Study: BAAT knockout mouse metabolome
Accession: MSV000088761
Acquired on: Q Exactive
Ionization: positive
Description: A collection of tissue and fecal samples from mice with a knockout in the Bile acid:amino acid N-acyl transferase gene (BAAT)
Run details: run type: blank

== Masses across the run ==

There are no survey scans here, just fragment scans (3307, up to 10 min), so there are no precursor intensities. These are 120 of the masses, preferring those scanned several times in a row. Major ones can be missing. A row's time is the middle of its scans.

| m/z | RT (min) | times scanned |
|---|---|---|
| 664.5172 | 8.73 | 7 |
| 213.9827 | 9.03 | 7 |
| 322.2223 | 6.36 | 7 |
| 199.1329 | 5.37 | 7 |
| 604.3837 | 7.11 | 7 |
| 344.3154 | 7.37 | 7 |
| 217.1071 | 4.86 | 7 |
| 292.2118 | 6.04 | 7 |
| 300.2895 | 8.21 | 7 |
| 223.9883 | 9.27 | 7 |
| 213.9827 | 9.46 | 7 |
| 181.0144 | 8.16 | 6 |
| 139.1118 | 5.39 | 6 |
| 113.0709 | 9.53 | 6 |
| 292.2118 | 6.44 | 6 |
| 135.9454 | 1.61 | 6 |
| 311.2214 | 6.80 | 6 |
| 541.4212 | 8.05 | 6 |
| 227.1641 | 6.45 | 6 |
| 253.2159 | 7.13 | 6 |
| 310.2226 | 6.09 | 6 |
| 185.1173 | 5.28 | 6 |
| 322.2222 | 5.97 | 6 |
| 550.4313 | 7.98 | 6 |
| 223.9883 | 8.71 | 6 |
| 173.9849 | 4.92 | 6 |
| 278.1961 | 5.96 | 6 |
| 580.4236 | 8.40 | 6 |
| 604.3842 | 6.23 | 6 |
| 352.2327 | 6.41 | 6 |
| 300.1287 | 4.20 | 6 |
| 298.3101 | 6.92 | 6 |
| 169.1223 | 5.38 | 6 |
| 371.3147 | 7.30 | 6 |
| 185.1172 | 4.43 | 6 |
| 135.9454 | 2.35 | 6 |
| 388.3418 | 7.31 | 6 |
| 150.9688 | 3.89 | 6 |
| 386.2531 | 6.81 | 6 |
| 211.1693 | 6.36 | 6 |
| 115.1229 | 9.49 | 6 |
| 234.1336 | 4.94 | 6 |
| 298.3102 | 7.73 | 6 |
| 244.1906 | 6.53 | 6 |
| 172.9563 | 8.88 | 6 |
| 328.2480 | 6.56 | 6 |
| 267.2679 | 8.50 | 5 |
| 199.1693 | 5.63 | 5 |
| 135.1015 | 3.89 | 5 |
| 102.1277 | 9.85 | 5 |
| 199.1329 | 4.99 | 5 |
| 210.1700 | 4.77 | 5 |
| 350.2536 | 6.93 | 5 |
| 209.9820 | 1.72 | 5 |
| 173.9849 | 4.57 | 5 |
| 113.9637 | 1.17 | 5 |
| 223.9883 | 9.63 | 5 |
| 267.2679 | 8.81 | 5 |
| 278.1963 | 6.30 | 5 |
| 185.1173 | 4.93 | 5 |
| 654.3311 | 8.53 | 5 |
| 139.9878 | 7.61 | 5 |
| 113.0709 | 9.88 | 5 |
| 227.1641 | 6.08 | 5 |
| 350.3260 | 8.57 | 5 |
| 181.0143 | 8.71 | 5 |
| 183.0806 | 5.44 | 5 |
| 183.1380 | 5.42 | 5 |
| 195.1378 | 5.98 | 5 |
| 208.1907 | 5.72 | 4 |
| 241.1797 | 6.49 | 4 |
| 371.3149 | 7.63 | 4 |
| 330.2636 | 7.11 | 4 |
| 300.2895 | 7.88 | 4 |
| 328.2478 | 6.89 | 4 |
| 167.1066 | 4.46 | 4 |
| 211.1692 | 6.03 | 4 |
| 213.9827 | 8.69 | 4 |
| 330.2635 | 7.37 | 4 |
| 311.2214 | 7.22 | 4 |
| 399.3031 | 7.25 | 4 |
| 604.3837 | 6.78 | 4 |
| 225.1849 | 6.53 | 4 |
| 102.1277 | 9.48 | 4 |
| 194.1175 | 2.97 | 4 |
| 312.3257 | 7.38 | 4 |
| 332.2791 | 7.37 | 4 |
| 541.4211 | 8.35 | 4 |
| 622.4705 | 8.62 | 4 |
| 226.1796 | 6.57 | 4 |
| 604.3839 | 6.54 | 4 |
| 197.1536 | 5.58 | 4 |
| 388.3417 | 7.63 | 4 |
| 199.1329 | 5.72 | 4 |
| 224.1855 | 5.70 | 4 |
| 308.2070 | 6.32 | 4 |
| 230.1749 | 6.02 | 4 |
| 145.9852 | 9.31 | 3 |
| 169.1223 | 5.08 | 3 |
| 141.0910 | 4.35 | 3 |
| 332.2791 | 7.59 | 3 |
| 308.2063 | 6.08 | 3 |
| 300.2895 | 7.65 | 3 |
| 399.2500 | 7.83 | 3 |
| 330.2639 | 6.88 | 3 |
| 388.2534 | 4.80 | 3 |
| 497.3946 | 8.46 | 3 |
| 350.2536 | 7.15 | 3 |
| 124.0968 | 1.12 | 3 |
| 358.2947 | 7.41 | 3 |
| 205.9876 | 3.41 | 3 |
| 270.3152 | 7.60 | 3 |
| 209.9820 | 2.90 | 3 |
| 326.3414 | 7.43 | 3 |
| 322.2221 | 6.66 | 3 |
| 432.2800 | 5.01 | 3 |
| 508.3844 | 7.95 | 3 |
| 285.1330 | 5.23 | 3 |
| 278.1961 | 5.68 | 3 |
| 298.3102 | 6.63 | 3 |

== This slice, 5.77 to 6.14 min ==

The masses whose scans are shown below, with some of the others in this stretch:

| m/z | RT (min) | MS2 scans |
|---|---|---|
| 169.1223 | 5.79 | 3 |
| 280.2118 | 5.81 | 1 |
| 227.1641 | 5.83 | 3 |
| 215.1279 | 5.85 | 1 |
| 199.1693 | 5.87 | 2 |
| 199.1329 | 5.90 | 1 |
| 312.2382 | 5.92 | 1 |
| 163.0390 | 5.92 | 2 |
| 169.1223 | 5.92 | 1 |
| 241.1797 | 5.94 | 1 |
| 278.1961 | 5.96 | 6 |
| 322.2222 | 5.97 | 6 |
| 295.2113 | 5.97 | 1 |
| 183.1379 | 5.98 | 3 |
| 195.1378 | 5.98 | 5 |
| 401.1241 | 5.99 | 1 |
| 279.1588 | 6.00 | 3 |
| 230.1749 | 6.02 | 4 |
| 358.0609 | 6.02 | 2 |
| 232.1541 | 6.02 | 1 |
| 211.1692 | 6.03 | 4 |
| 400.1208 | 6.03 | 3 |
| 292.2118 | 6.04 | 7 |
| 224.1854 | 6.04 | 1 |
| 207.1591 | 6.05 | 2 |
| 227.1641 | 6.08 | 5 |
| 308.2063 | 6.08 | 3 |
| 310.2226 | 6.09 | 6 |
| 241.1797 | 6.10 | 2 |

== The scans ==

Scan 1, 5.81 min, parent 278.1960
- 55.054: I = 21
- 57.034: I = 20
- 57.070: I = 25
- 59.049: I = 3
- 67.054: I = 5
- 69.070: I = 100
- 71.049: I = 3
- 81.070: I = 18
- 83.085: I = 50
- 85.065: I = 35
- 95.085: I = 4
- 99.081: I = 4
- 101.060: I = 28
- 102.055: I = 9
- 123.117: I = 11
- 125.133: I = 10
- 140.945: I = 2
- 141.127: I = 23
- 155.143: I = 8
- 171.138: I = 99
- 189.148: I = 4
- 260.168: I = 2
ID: Ion C13H28NO5+, likely [M+NH4]+ of C13H24O5; structure open.
Fragment ions:
- 171.138 C10H19O2+
- 155.143 C10H19O+
- 141.127 C9H17O+
- 125.133 C9H17+
- 123.117 C9H15+
- 101.060 C5H9O2+
- 99.081 C6H11O+
- 95.085 C7H11+
- 85.065 C5H9O+
- 83.085 C6H11+
- 81.070 C6H9+
- 69.070 C5H9+
- 67.054 C5H7+
- 57.070 C4H9+
- 57.034 C3H5O+
- 55.054 C4H7+

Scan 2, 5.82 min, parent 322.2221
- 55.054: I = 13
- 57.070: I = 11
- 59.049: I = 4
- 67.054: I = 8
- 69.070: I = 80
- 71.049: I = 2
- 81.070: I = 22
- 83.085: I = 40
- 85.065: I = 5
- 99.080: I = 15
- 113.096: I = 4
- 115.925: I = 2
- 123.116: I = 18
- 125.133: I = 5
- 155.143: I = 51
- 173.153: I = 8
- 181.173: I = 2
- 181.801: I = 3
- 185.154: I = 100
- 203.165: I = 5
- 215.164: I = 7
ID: Ion C15H32NO6+, likely [M+NH4]+ of C15H28O6; structure open.
Fragment ions:
- 215.164 C12H23O3+
- 203.165 C11H23O3+
- 185.154 C11H21O2+
- 173.153 C10H21O2+
- 155.143 C10H19O+
- 125.133 C9H17+
- 123.116 C9H15+
- 99.080 C6H11O+
- 85.065 C5H9O+
- 83.085 C6H11+
- 81.070 C6H9+
- 69.070 C5H9+
- 67.054 C5H7+
- 57.070 C4H9+
- 55.054 C4H7+
Structure candidates for C15H28O6 [M+NH4]+, most likely first:
- 9-(acetyloxymethoxy)nonoxymethyl acetate, CC(=O)OCOCCCCCCCCCOCOC(C)=O, p=0.16
- none of these, p=0.84

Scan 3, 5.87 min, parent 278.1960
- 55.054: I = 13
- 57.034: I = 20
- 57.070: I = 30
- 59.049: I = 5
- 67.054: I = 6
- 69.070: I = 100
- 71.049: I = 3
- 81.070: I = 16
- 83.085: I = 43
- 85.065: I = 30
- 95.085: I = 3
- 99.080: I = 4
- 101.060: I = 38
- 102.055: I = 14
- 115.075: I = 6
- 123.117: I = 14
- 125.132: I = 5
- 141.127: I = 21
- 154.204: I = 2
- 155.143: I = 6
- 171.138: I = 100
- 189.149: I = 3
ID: Ion C13H28NO5+, likely [M+NH4]+ of C13H24O5; structure open.
Fragment ions:
- 171.138 C10H19O2+
- 155.143 C10H19O+
- 141.127 C9H17O+
- 125.132 C9H17+
- 123.117 C9H15+
- 115.075 C6H11O2+
- 101.060 C5H9O2+
- 99.080 C6H11O+
- 85.065 C5H9O+
- 83.085 C6H11+
- 81.070 C6H9+
- 69.070 C5H9+
- 67.054 C5H7+
- 59.049 C3H7O+
- 57.070 C4H9+
- 57.034 C3H5O+
- 55.054 C4H7+

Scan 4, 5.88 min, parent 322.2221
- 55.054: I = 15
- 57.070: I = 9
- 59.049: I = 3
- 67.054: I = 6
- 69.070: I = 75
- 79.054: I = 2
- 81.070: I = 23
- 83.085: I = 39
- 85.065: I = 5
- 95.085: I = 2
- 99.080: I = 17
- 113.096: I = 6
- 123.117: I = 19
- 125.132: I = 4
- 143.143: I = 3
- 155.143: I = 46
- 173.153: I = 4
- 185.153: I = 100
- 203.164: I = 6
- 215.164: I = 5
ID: Ion C15H32NO6+, likely [M+NH4]+ of C15H28O6; structure open.
Fragment ions:
- 215.164 C12H23O3+
- 203.164 C11H23O3+
- 185.153 C11H21O2+
- 173.153 C10H21O2+
- 155.143 C10H19O+
- 125.132 C9H17+
- 123.117 C9H15+
- 113.096 C7H13O+
- 99.080 C6H11O+
- 85.065 C5H9O+
- 83.085 C6H11+
- 81.070 C6H9+
- 69.070 C5H9+
- 67.054 C5H7+
- 57.070 C4H9+
- 55.054 C4H7+
Structure candidates for C15H28O6 [M+NH4]+, most likely first:
- 9-(acetyloxymethoxy)nonoxymethyl acetate, CC(=O)OCOCCCCCCCCCOCOC(C)=O, p=0.16
- none of these, p=0.84

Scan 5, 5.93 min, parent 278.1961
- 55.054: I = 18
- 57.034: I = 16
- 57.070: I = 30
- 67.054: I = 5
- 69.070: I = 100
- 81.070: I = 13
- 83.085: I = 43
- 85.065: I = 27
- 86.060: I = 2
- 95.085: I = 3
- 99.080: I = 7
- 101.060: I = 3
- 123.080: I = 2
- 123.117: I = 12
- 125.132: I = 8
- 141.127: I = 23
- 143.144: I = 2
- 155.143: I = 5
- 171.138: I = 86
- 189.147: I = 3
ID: Ion C13H28NO5+, likely [M+NH4]+ of C13H24O5; structure open.
Fragment ions:
- 171.138 C10H19O2+
- 155.143 C10H19O+
- 141.127 C9H17O+
- 125.132 C9H17+
- 123.117 C9H15+
- 99.080 C6H11O+
- 85.065 C5H9O+
- 83.085 C6H11+
- 81.070 C6H9+
- 69.070 C5H9+
- 67.054 C5H7+
- 57.070 C4H9+
- 57.034 C3H5O+
- 55.054 C4H7+

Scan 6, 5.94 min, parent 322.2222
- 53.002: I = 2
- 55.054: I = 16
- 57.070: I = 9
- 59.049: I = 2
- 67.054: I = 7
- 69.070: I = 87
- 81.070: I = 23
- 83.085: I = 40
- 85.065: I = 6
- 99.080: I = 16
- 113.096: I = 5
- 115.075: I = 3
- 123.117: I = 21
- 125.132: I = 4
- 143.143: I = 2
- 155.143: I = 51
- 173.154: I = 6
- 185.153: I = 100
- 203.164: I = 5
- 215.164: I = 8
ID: Ion C15H32NO6+, likely [M+NH4]+ of C15H28O6; structure open.
Fragment ions:
- 215.164 C12H23O3+
- 203.164 C11H23O3+
- 185.153 C11H21O2+
- 173.154 C10H21O2+
- 155.143 C10H19O+
- 125.132 C9H17+
- 123.117 C9H15+
- 113.096 C7H13O+
- 99.080 C6H11O+
- 85.065 C5H9O+
- 83.085 C6H11+
- 81.070 C6H9+
- 69.070 C5H9+
- 67.054 C5H7+
- 57.070 C4H9+
- 55.054 C4H7+
Structure candidates for C15H28O6 [M+NH4]+, most likely first:
- 9-(acetyloxymethoxy)nonoxymethyl acetate, CC(=O)OCOCCCCCCCCCOCOC(C)=O, p=0.16
- none of these, p=0.84

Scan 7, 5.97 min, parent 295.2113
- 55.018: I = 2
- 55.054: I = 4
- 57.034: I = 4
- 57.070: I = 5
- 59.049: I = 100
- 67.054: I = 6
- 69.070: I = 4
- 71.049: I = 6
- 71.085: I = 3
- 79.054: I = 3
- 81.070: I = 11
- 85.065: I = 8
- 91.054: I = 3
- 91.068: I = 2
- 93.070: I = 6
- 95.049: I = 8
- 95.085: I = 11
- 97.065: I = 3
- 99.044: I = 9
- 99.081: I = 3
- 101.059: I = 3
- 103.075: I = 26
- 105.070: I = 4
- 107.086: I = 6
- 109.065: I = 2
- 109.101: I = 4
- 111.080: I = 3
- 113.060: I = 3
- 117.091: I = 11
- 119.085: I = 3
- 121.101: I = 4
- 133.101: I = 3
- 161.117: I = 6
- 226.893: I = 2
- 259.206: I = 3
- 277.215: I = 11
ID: Ion C14H31O6+, likely [M+H]+ of C14H30O6; structure open. Likely class: Organooxygen compounds.
Fragment ions:
- 161.117 C8H17O3+
- 121.101 C9H13+
- 117.091 C6H13O2+
- 107.086 C8H11+
- 103.075 C5H11O2+
- 99.044 C5H7O2+
- 95.085 C7H11+
- 95.049 C6H7O+
- 93.070 C7H9+
- 85.065 C5H9O+
- 81.070 C6H9+
- 71.049 C4H7O+
- 69.070 C5H9+
- 67.054 C5H7+
- 59.049 C3H7O+
- 57.070 C4H9+
- 57.034 C3H5O+
- 55.054 C4H7+

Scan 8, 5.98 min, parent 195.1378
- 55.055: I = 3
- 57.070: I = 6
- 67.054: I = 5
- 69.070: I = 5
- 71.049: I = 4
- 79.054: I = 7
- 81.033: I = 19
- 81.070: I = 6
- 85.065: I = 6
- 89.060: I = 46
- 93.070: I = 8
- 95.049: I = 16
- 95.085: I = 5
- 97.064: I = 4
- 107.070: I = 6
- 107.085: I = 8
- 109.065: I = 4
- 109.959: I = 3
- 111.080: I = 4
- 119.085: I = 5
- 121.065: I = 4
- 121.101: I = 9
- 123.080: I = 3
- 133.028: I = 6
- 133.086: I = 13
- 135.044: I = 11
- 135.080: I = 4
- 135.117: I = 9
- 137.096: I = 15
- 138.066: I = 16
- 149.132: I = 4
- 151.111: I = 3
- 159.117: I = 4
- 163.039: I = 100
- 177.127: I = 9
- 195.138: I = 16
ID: Ion C12H19O2+, likely [M+H]+ of C12H18O2; structure open.

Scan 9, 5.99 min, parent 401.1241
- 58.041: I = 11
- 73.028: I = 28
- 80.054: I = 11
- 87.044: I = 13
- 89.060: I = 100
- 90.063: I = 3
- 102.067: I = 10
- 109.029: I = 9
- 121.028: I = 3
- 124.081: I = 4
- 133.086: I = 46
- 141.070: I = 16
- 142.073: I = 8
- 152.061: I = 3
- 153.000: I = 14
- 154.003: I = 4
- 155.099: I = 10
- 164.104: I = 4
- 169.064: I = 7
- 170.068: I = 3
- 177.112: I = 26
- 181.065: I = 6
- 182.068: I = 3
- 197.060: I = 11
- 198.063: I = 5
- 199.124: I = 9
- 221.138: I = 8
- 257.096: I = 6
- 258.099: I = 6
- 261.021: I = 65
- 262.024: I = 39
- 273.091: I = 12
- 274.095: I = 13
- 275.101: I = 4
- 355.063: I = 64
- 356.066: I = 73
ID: Tentative composition C21H22NO5S+. What was isolated is the M+1 isotope of that ion.

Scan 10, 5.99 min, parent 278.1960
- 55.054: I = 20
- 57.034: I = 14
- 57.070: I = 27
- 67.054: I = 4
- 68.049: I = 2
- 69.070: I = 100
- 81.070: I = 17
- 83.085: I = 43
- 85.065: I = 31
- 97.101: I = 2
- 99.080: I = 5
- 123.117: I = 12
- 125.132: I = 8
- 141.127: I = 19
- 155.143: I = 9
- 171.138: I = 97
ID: Ion C13H28NO5+, likely [M+NH4]+ of C13H24O5; structure open.
Fragment ions:
- 171.138 C10H19O2+
- 155.143 C10H19O+
- 141.127 C9H17O+
- 125.132 C9H17+
- 123.117 C9H15+
- 99.080 C6H11O+
- 85.065 C5H9O+
- 83.085 C6H11+
- 81.070 C6H9+
- 69.070 C5H9+
- 57.070 C4H9+
- 57.034 C3H5O+
- 55.054 C4H7+

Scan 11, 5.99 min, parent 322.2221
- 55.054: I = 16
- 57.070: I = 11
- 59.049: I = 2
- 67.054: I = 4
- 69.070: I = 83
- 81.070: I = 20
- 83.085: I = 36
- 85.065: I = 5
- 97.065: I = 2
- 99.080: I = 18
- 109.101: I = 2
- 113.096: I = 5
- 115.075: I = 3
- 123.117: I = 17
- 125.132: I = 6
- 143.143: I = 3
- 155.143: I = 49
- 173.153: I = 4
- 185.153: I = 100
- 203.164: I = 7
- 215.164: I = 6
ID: Ion C15H32NO6+, likely [M+NH4]+ of C15H28O6; structure open.
Fragment ions:
- 215.164 C12H23O3+
- 203.164 C11H23O3+
- 185.153 C11H21O2+
- 173.153 C10H21O2+
- 155.143 C10H19O+
- 125.132 C9H17+
- 123.117 C9H15+
- 113.096 C7H13O+
- 99.080 C6H11O+
- 85.065 C5H9O+
- 83.085 C6H11+
- 81.070 C6H9+
- 69.070 C5H9+
- 57.070 C4H9+
- 55.054 C4H7+
Structure candidates for C15H28O6 [M+NH4]+, most likely first:
- 9-(acetyloxymethoxy)nonoxymethyl acetate, CC(=O)OCOCCCCCCCCCOCOC(C)=O, p=0.24
- none of these, p=0.76

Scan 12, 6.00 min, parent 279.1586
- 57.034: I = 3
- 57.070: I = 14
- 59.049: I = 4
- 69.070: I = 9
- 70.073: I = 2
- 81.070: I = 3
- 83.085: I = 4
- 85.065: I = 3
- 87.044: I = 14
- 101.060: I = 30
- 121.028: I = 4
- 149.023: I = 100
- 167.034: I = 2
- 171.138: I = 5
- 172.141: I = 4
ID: Ion C16H23O4+, likely [M+H]+ of C16H22O4; structure open.
Fragment ions:
- 171.138 C10H19O2+
- 149.023 C8H5O3+
- 101.060 C5H9O2+
- 87.044 C4H7O2+
- 69.070 C5H9+
- 57.070 C4H9+

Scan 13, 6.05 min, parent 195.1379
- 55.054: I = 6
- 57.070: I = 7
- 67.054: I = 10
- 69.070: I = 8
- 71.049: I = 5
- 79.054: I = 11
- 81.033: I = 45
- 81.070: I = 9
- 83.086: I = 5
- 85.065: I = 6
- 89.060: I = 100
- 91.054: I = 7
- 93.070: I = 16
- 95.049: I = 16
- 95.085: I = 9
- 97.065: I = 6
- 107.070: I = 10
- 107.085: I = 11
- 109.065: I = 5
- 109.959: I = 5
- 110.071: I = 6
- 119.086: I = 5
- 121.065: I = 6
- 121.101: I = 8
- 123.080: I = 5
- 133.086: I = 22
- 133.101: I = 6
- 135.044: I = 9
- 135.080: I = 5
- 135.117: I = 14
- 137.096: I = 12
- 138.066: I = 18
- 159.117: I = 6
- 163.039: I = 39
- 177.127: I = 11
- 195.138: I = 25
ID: Ion C12H19O2+, likely [M+H]+ of C12H18O2; structure open.
Fragment ions:
- 195.138 precursor
- 177.127 C12H17O+
- 159.117 C12H15+
- 137.096 C9H13O+
- 135.117 C10H15+
- 135.080 C9H11O+
- 133.101 C10H13+
- 123.080 C8H11O+
- 121.101 C9H13+
- 121.065 C8H9O+
- 119.086 C9H11+
- 109.065 C7H9O+
- 107.085 C8H11+
- 97.065 C6H9O+
- 95.085 C7H11+
- 95.049 C6H7O+
- 93.070 C7H9+
- 91.054 C7H7+
- 85.065 C5H9O+
- 83.086 C6H11+
- 81.070 C6H9+
- 81.033 C5H5O+
- 79.054 C6H7+
- 71.049 C4H7O+
- 69.070 C5H9+
- 67.054 C5H7+
- 57.070 C4H9+
- 55.054 C4H7+

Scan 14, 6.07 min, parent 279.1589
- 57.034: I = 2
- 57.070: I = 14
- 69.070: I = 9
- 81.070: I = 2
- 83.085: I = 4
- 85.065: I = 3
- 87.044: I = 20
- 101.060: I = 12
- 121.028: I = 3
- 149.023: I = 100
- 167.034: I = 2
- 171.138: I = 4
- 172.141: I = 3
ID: [M+H]+ of C16H22O4; probably Dibutyl phthalate, CCCCOC(=O)c1ccccc1C(=O)OCCCC or a near isomer. Likely class: Benzene and substituted derivatives.
Fragment ions:
- 171.138 C10H19O2+
- 149.023 C8H5O3+
- 101.060 C5H9O2+
- 87.044 C4H7O2+
- 69.070 C5H9+
- 57.070 C4H9+

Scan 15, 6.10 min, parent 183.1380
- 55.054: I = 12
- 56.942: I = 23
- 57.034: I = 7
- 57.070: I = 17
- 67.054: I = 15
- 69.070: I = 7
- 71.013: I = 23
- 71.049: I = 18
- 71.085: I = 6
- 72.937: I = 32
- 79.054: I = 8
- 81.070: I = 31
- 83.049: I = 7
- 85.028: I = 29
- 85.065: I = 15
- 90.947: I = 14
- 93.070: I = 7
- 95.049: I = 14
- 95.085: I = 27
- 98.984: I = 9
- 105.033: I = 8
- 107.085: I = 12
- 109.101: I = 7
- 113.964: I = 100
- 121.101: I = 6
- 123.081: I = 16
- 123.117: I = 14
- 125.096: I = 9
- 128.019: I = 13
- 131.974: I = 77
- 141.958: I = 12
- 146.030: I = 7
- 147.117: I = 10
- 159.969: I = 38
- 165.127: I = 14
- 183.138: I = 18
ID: Ion formula C11H19O2+; adduct and structure open. Much of the strong signal is not assigned to this ion.

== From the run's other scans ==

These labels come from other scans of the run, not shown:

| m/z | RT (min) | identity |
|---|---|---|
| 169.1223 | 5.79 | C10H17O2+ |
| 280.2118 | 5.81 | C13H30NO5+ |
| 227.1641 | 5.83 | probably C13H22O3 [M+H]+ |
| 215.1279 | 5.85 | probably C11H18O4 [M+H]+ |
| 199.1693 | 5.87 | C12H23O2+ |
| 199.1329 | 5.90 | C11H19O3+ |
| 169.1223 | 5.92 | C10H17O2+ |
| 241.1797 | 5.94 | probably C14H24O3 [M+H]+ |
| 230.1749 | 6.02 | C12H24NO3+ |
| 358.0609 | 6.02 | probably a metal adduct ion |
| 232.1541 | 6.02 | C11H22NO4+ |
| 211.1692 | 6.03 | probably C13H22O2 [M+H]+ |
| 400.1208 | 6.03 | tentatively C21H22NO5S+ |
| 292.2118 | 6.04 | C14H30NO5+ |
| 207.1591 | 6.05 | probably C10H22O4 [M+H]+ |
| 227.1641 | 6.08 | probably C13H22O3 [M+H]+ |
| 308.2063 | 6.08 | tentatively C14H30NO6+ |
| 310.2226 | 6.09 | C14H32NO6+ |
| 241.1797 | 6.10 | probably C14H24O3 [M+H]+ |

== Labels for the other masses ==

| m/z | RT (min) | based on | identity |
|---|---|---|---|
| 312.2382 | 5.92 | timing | probably [M+NH4]+ of the molecule that gives 295.2113 (C14H30O6) |
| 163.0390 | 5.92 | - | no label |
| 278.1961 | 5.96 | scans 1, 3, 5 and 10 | probably C13H24O5 [M+NH4]+ |
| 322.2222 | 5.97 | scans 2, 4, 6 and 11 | probably C15H28O6 [M+NH4]+ |
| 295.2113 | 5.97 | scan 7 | probably C14H30O6 [M+H]+ |
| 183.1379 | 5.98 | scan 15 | probably C11H19O2+ (the spectrum may be mixed) |
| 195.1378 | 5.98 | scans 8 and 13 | probably C12H18O2 [M+H]+ |
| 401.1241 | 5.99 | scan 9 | perhaps an isotope peak of C21H22NO5S+ |
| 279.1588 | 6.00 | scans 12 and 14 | likely Dibutyl phthalate or an isomer, C16H22O4 [M+H]+, usually a lab contaminant |
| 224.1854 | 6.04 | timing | probably [M+NH4]+ of the molecule that gives 207.1591 (C10H22O4) |

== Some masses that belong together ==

- At 5.97 min, 2 masses probably come from one molecule, C14H30O6: 295.2113 [M+H]+ and 312.2382 [M+NH4]+.
- At 6.05 min, 2 masses probably come from one molecule, C10H22O4: 207.1591 [M+H]+ and 224.1854 [M+NH4]+.